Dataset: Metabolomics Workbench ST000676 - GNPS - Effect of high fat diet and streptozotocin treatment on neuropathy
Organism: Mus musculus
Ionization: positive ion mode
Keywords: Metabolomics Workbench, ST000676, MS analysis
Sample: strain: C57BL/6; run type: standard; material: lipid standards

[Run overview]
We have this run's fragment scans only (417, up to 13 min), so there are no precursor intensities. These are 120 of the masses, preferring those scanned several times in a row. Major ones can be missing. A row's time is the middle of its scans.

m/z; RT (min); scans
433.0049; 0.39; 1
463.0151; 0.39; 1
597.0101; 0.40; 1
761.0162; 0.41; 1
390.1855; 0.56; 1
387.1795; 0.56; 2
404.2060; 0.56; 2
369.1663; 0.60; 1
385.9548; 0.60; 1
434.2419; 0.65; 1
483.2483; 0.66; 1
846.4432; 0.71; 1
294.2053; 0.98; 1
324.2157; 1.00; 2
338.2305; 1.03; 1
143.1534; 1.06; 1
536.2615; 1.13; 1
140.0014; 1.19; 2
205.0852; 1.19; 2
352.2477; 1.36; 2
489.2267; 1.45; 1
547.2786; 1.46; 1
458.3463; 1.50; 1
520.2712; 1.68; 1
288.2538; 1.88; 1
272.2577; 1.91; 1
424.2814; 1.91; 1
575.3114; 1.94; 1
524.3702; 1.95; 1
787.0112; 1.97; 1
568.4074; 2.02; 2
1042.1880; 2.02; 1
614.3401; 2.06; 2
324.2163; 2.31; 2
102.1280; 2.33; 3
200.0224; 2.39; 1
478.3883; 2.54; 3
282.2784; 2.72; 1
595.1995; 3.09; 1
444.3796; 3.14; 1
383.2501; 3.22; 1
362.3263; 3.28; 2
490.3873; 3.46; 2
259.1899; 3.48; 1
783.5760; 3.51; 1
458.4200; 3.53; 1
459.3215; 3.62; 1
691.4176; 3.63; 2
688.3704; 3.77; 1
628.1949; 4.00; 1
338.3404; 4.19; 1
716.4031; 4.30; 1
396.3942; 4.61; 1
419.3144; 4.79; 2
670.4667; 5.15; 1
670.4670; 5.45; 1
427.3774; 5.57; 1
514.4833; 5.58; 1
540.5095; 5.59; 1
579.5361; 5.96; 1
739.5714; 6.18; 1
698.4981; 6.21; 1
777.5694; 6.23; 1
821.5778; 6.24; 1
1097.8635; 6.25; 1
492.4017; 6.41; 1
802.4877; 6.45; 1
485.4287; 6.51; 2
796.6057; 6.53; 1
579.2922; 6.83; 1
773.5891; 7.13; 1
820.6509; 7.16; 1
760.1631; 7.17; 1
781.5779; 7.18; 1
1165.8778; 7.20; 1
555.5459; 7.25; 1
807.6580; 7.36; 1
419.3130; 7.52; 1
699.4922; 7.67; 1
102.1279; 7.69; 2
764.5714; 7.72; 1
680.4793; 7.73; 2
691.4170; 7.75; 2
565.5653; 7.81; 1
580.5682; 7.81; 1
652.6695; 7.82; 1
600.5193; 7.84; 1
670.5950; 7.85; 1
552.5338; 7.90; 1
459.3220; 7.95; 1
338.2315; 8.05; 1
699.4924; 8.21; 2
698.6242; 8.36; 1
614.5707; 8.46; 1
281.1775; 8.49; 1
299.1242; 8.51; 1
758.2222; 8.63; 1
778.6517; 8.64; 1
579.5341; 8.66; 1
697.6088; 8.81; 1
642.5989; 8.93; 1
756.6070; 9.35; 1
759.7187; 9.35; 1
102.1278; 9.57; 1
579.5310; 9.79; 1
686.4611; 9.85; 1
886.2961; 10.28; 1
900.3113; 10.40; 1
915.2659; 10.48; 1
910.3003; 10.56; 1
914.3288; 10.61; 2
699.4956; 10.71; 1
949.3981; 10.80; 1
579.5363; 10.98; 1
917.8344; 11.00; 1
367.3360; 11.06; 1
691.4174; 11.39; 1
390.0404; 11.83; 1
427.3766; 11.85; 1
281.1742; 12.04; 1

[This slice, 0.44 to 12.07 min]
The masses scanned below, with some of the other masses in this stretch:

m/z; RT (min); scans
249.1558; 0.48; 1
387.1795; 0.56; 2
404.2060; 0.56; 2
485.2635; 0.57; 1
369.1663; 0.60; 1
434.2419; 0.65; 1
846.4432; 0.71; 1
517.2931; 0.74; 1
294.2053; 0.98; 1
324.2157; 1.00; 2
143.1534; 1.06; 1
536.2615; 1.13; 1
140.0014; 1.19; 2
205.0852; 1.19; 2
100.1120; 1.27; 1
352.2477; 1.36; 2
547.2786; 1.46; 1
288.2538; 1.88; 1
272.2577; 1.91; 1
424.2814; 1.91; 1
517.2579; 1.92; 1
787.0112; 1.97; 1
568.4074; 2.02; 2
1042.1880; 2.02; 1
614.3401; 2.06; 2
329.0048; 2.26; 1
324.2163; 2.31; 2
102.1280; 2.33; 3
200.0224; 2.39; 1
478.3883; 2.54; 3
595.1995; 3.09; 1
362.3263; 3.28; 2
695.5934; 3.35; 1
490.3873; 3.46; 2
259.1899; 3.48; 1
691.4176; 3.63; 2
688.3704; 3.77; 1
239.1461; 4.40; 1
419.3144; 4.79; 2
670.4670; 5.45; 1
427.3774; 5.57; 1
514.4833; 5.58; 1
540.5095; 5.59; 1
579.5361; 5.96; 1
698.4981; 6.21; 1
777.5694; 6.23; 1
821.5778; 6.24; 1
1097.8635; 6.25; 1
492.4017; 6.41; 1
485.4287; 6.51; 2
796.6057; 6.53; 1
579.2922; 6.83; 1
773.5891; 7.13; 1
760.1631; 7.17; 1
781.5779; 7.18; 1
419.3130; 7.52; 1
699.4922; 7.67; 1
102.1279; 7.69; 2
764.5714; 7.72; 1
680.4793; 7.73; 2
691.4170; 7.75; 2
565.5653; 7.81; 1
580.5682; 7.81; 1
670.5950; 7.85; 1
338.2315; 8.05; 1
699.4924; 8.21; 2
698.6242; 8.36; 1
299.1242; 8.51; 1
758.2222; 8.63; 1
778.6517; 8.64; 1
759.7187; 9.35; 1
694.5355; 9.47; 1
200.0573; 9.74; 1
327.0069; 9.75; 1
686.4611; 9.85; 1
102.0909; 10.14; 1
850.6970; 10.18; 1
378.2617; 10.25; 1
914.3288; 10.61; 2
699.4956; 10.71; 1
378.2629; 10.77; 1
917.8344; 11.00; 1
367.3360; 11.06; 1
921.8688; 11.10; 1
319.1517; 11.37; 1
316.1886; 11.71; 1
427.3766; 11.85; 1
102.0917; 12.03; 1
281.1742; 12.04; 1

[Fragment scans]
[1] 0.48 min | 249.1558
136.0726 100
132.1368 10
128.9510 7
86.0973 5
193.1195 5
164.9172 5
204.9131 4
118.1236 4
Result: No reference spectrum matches. Ranked ion formulas (unconfirmed): C9H21N4O4+ 0.13. By mass alone: 86.0973 C5H12N+.

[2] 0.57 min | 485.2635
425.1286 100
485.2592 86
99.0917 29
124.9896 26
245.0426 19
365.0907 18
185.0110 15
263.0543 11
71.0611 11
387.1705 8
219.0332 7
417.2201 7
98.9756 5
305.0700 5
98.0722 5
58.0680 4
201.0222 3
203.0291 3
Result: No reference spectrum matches. No confident formula. By mass alone: 99.0917 C5H11N2+, 71.0611 C3H7N2+.

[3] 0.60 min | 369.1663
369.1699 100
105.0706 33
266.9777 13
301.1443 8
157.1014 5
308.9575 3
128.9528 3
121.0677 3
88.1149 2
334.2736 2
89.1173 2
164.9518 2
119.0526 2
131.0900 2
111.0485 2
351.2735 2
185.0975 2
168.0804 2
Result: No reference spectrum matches. No confident formula. By mass alone: 157.1014 C12H13+, 105.0706 C8H9+.

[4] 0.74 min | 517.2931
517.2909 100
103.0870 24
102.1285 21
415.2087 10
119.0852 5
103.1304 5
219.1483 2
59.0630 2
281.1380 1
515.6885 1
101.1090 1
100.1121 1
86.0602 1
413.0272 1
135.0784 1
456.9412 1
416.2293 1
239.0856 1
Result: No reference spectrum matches. No confident formula. By mass alone: 119.0852 C9H11+, 103.0870 C4H11N2O+, 102.1285 C6H16N+, 100.1121 C6H14N+, 86.0602 C4H8NO+.

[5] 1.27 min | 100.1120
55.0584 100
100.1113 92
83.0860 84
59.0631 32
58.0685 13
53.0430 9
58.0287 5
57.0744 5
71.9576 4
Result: The ion is C6H14N+.

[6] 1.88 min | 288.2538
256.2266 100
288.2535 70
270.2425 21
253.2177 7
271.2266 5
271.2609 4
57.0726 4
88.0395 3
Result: [M+H]+ of C16H33NO3; probably CCCCCCCCCCCCCNC(CO)C(=O)O or a near isomer. Class: Carboxylic acids and derivatives.
Ranked candidates for C16H33NO3 [M+H]+:
- CCCCCCCCCCCCCNC(CO)C(=O)O: 0.10
- CCCCCCCCCCCCNC(COC)C(=O)O (in silico): 0.09
- CCCCCCCCCCCCNC(CO)C(=O)OC (in silico): 0.03
- other: 0.78

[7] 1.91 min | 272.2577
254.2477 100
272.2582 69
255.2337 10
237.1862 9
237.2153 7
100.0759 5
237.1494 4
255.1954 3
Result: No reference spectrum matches. Ranked ion formulas (unconfirmed): C16H34NO2+ 0.94. The first would be C16H33NO2 as [M+H]+. Mass differences fit H2O to 254.2477.

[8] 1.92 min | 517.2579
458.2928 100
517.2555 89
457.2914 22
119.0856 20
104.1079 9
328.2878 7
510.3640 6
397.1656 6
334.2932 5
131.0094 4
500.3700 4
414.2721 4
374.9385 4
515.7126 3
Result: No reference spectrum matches. No confident formula. By mass alone: 119.0856 C9H11+, 104.1079 C5H14NO+.

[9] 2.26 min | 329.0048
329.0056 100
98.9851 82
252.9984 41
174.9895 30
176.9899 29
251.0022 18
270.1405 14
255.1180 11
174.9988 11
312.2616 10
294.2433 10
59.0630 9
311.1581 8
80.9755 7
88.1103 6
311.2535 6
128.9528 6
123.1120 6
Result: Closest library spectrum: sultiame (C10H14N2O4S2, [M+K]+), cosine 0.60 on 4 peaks; too weak to name it. No confident formula.

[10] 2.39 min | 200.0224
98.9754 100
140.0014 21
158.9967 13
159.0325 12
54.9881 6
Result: Likely calcium adduct ion: CaC6H10NO4+.

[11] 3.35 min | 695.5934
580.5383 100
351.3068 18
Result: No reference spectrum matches. Ranked ion formulas (unconfirmed): C46H79O4+ 0.14.

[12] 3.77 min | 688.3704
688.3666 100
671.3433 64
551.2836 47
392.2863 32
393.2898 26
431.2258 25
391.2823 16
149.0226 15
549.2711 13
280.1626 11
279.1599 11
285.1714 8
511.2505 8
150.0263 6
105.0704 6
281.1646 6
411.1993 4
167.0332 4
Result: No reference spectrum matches. No confident formula. Mass differences fit NH3 to 671.3433. By mass alone: 105.0704 C8H9+.

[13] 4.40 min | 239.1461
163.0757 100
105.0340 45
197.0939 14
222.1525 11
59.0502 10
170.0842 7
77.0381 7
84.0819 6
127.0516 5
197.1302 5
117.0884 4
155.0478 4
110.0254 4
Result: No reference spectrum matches. No confident formula. By mass alone: 77.0381 C6H5+, 59.0502 C3H7O+.

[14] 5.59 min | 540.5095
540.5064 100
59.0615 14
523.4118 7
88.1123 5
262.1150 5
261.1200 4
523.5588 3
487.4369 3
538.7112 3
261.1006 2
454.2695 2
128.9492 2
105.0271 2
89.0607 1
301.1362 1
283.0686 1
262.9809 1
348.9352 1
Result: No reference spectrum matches. No confident formula. By mass alone: 89.0607 C4H9O2+, 88.1123 C5H14N+, 59.0615 C2H7N2+.

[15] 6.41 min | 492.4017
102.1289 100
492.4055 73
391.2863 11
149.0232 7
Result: Ion formula probably C30H54NO4+.

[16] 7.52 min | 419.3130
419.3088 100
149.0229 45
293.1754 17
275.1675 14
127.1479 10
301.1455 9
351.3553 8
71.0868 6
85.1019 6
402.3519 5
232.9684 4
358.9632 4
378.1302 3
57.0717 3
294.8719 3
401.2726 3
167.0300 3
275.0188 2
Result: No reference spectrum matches. No confident formula. By mass alone: 127.1479 C9H19+, 85.1019 C6H13+, 71.0868 C5H11+.

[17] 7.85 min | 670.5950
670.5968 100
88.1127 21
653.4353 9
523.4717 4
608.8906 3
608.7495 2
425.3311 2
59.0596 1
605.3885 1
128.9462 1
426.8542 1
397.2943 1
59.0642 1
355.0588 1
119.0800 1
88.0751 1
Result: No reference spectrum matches. No confident formula. By mass alone: 88.1127 C5H14N+, 59.0596 C2H7N2+.

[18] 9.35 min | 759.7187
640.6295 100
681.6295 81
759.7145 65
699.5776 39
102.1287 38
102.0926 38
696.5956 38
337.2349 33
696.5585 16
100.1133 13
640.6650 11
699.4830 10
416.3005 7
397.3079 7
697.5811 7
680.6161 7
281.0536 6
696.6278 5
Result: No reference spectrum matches. No confident formula. By mass alone: 102.1287 C6H16N+, 102.0926 C5H12NO+, 100.1133 C6H14N+.

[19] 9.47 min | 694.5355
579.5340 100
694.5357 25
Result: Ion formula probably C37H77NO8P+. This ion alone may not settle the call.

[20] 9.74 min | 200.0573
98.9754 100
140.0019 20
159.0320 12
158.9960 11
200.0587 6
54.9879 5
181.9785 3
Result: Likely calcium adduct ion: CaC7H14NO3+.

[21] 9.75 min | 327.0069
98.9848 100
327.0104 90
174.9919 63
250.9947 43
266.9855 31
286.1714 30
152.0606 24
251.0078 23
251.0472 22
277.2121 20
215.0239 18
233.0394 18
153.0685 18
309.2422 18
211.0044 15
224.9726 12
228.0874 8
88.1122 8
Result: The ion is C9H19Cl3O4P+.

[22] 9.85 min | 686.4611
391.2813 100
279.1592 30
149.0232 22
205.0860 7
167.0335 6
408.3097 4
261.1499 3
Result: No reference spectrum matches. Ranked ion formulas (unconfirmed): C40H64NO8+ 0.31.

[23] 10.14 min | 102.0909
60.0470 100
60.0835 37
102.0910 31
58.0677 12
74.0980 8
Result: Ion formula probably C5H12NO+.

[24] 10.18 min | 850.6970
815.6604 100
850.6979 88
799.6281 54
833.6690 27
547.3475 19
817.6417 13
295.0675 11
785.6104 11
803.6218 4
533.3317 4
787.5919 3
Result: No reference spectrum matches. No confident formula. Mass differences fit NH3 to 833.6690, H2O + NH3 to 815.6604.

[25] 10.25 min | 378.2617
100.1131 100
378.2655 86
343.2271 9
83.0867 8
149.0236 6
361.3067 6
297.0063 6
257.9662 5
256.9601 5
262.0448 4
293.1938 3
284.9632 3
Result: Ion formula probably C22H36NO4+. The call may need more than this one scan.

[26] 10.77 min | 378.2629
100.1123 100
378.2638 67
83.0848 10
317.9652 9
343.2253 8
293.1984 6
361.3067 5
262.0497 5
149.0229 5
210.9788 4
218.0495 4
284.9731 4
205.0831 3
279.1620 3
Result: Ion formula probably C22H36NO4+. The call may need more than this one scan.
Ranked candidates for C22H35NO4 [M+H]+:
- CCCCCCCCOC(=O)c1ccccc1C(=O)OCCN(CC)CC: 0.10
- other: 0.90

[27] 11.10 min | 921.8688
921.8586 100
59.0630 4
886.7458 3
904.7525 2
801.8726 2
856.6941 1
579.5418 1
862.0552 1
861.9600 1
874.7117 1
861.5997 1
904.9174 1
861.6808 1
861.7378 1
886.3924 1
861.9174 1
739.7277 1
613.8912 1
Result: Ion formula probably C58H114NO6+. What was isolated is the M+1 isotope of that ion.

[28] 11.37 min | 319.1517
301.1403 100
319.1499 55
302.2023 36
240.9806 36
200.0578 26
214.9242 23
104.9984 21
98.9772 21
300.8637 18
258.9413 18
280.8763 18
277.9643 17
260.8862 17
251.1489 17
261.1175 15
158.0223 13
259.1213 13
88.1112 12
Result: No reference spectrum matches. No confident formula. Mass differences fit H2O to 301.1403. By mass alone: 88.1112 C5H14N+.

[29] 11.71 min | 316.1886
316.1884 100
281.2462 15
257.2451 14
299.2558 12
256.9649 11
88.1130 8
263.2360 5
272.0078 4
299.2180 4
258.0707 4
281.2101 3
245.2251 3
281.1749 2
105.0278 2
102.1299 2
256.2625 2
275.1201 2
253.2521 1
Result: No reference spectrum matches. No confident formula. By mass alone: 88.1130 C5H14N+.

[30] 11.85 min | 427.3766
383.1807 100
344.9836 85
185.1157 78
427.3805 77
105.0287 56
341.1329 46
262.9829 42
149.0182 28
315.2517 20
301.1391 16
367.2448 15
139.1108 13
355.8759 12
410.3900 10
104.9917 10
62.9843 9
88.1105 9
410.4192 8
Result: Ion C26H51O4+, likely [M+H]+ of C26H50O4; structure open.

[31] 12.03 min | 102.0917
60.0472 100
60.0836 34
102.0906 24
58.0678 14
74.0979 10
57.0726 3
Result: Ion formula probably C5H12NO+. Much of the strong signal is not assigned to this ion.

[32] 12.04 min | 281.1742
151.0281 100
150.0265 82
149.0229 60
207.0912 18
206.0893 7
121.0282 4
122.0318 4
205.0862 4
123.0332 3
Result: Ion formula probably C16H25O4+. The call may need more than this one scan. Much of the strong signal is not assigned to this ion.

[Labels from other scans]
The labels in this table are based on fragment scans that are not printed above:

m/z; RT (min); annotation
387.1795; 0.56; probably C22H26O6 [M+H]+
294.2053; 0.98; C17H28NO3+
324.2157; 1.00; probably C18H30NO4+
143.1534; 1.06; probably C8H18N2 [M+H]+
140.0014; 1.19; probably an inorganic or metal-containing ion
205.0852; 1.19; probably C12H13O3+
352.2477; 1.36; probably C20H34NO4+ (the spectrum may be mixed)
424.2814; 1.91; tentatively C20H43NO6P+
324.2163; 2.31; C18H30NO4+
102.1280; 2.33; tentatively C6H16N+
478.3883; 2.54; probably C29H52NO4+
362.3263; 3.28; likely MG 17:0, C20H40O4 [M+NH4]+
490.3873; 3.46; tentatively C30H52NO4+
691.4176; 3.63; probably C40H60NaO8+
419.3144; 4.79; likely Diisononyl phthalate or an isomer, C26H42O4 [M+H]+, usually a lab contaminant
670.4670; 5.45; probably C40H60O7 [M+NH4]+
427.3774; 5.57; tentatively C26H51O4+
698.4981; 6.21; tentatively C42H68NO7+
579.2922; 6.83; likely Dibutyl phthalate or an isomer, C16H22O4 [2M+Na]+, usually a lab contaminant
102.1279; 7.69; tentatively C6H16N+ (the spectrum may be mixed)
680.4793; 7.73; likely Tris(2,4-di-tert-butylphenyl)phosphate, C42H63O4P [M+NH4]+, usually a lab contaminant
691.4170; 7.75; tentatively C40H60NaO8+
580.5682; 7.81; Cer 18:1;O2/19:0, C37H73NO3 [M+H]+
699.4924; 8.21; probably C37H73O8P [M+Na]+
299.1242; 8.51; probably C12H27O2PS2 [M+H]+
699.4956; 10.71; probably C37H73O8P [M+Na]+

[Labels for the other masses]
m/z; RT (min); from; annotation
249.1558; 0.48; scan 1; not assigned
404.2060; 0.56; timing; probably [M+NH4]+ of the molecule that gives 387.1795 (C22H26O6)
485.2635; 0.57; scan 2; not assigned
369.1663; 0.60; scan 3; not assigned
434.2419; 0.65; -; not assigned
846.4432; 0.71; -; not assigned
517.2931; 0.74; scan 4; not assigned
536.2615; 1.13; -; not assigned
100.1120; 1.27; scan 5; probably C6H14N+
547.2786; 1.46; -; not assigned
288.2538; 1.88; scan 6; likely CCCCCCCCCCCCCNC(CO)C(=O)O or an isomer, C16H33NO3 [M+H]+
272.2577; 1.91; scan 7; not assigned
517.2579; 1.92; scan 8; not assigned
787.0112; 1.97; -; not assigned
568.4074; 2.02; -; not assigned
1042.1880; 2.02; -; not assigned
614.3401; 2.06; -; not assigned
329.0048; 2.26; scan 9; not assigned
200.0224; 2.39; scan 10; probably a calcium adduct ion
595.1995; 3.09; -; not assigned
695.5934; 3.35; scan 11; not assigned
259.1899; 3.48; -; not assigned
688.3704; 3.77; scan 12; not assigned
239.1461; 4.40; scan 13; not assigned
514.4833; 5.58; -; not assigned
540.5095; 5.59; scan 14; not assigned
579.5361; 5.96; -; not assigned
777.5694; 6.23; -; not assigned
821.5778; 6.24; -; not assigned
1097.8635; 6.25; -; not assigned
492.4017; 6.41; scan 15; tentatively C30H54NO4+
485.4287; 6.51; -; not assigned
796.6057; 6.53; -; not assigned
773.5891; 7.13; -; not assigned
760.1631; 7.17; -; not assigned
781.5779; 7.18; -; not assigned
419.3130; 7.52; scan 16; not assigned
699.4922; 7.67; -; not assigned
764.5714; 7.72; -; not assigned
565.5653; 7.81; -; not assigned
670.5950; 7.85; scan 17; not assigned
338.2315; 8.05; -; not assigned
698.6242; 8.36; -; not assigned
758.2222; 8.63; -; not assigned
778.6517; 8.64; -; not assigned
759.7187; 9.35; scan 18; not assigned
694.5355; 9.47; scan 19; tentatively C37H77NO8P+
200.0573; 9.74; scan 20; probably a calcium adduct ion
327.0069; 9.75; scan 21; probably C9H19Cl3O4P+
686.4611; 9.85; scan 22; not assigned
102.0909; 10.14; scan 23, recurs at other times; tentatively C5H12NO+ (perhaps background, or a peak's tail)
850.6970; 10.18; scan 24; not assigned
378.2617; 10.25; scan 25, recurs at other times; tentatively C22H36NO4+ (perhaps background, or a peak's tail)
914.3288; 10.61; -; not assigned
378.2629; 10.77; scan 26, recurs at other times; tentatively C22H36NO4+ (perhaps background, or a peak's tail)
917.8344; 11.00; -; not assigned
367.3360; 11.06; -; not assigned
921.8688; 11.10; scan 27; perhaps an isotope peak of C58H114NO6+
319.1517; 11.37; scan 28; not assigned
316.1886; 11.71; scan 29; not assigned
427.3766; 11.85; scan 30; probably C26H50O4 [M+H]+
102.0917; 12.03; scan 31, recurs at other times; tentatively C5H12NO+ (the spectrum may be mixed) (perhaps background, or a peak's tail)
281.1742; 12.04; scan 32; tentatively C16H25O4+ (the spectrum may be mixed)

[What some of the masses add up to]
- At 0.56 min, 2 masses probably come from one molecule, C22H26O6: 387.1795 [M+H]+ and 404.2060 [M+NH4]+.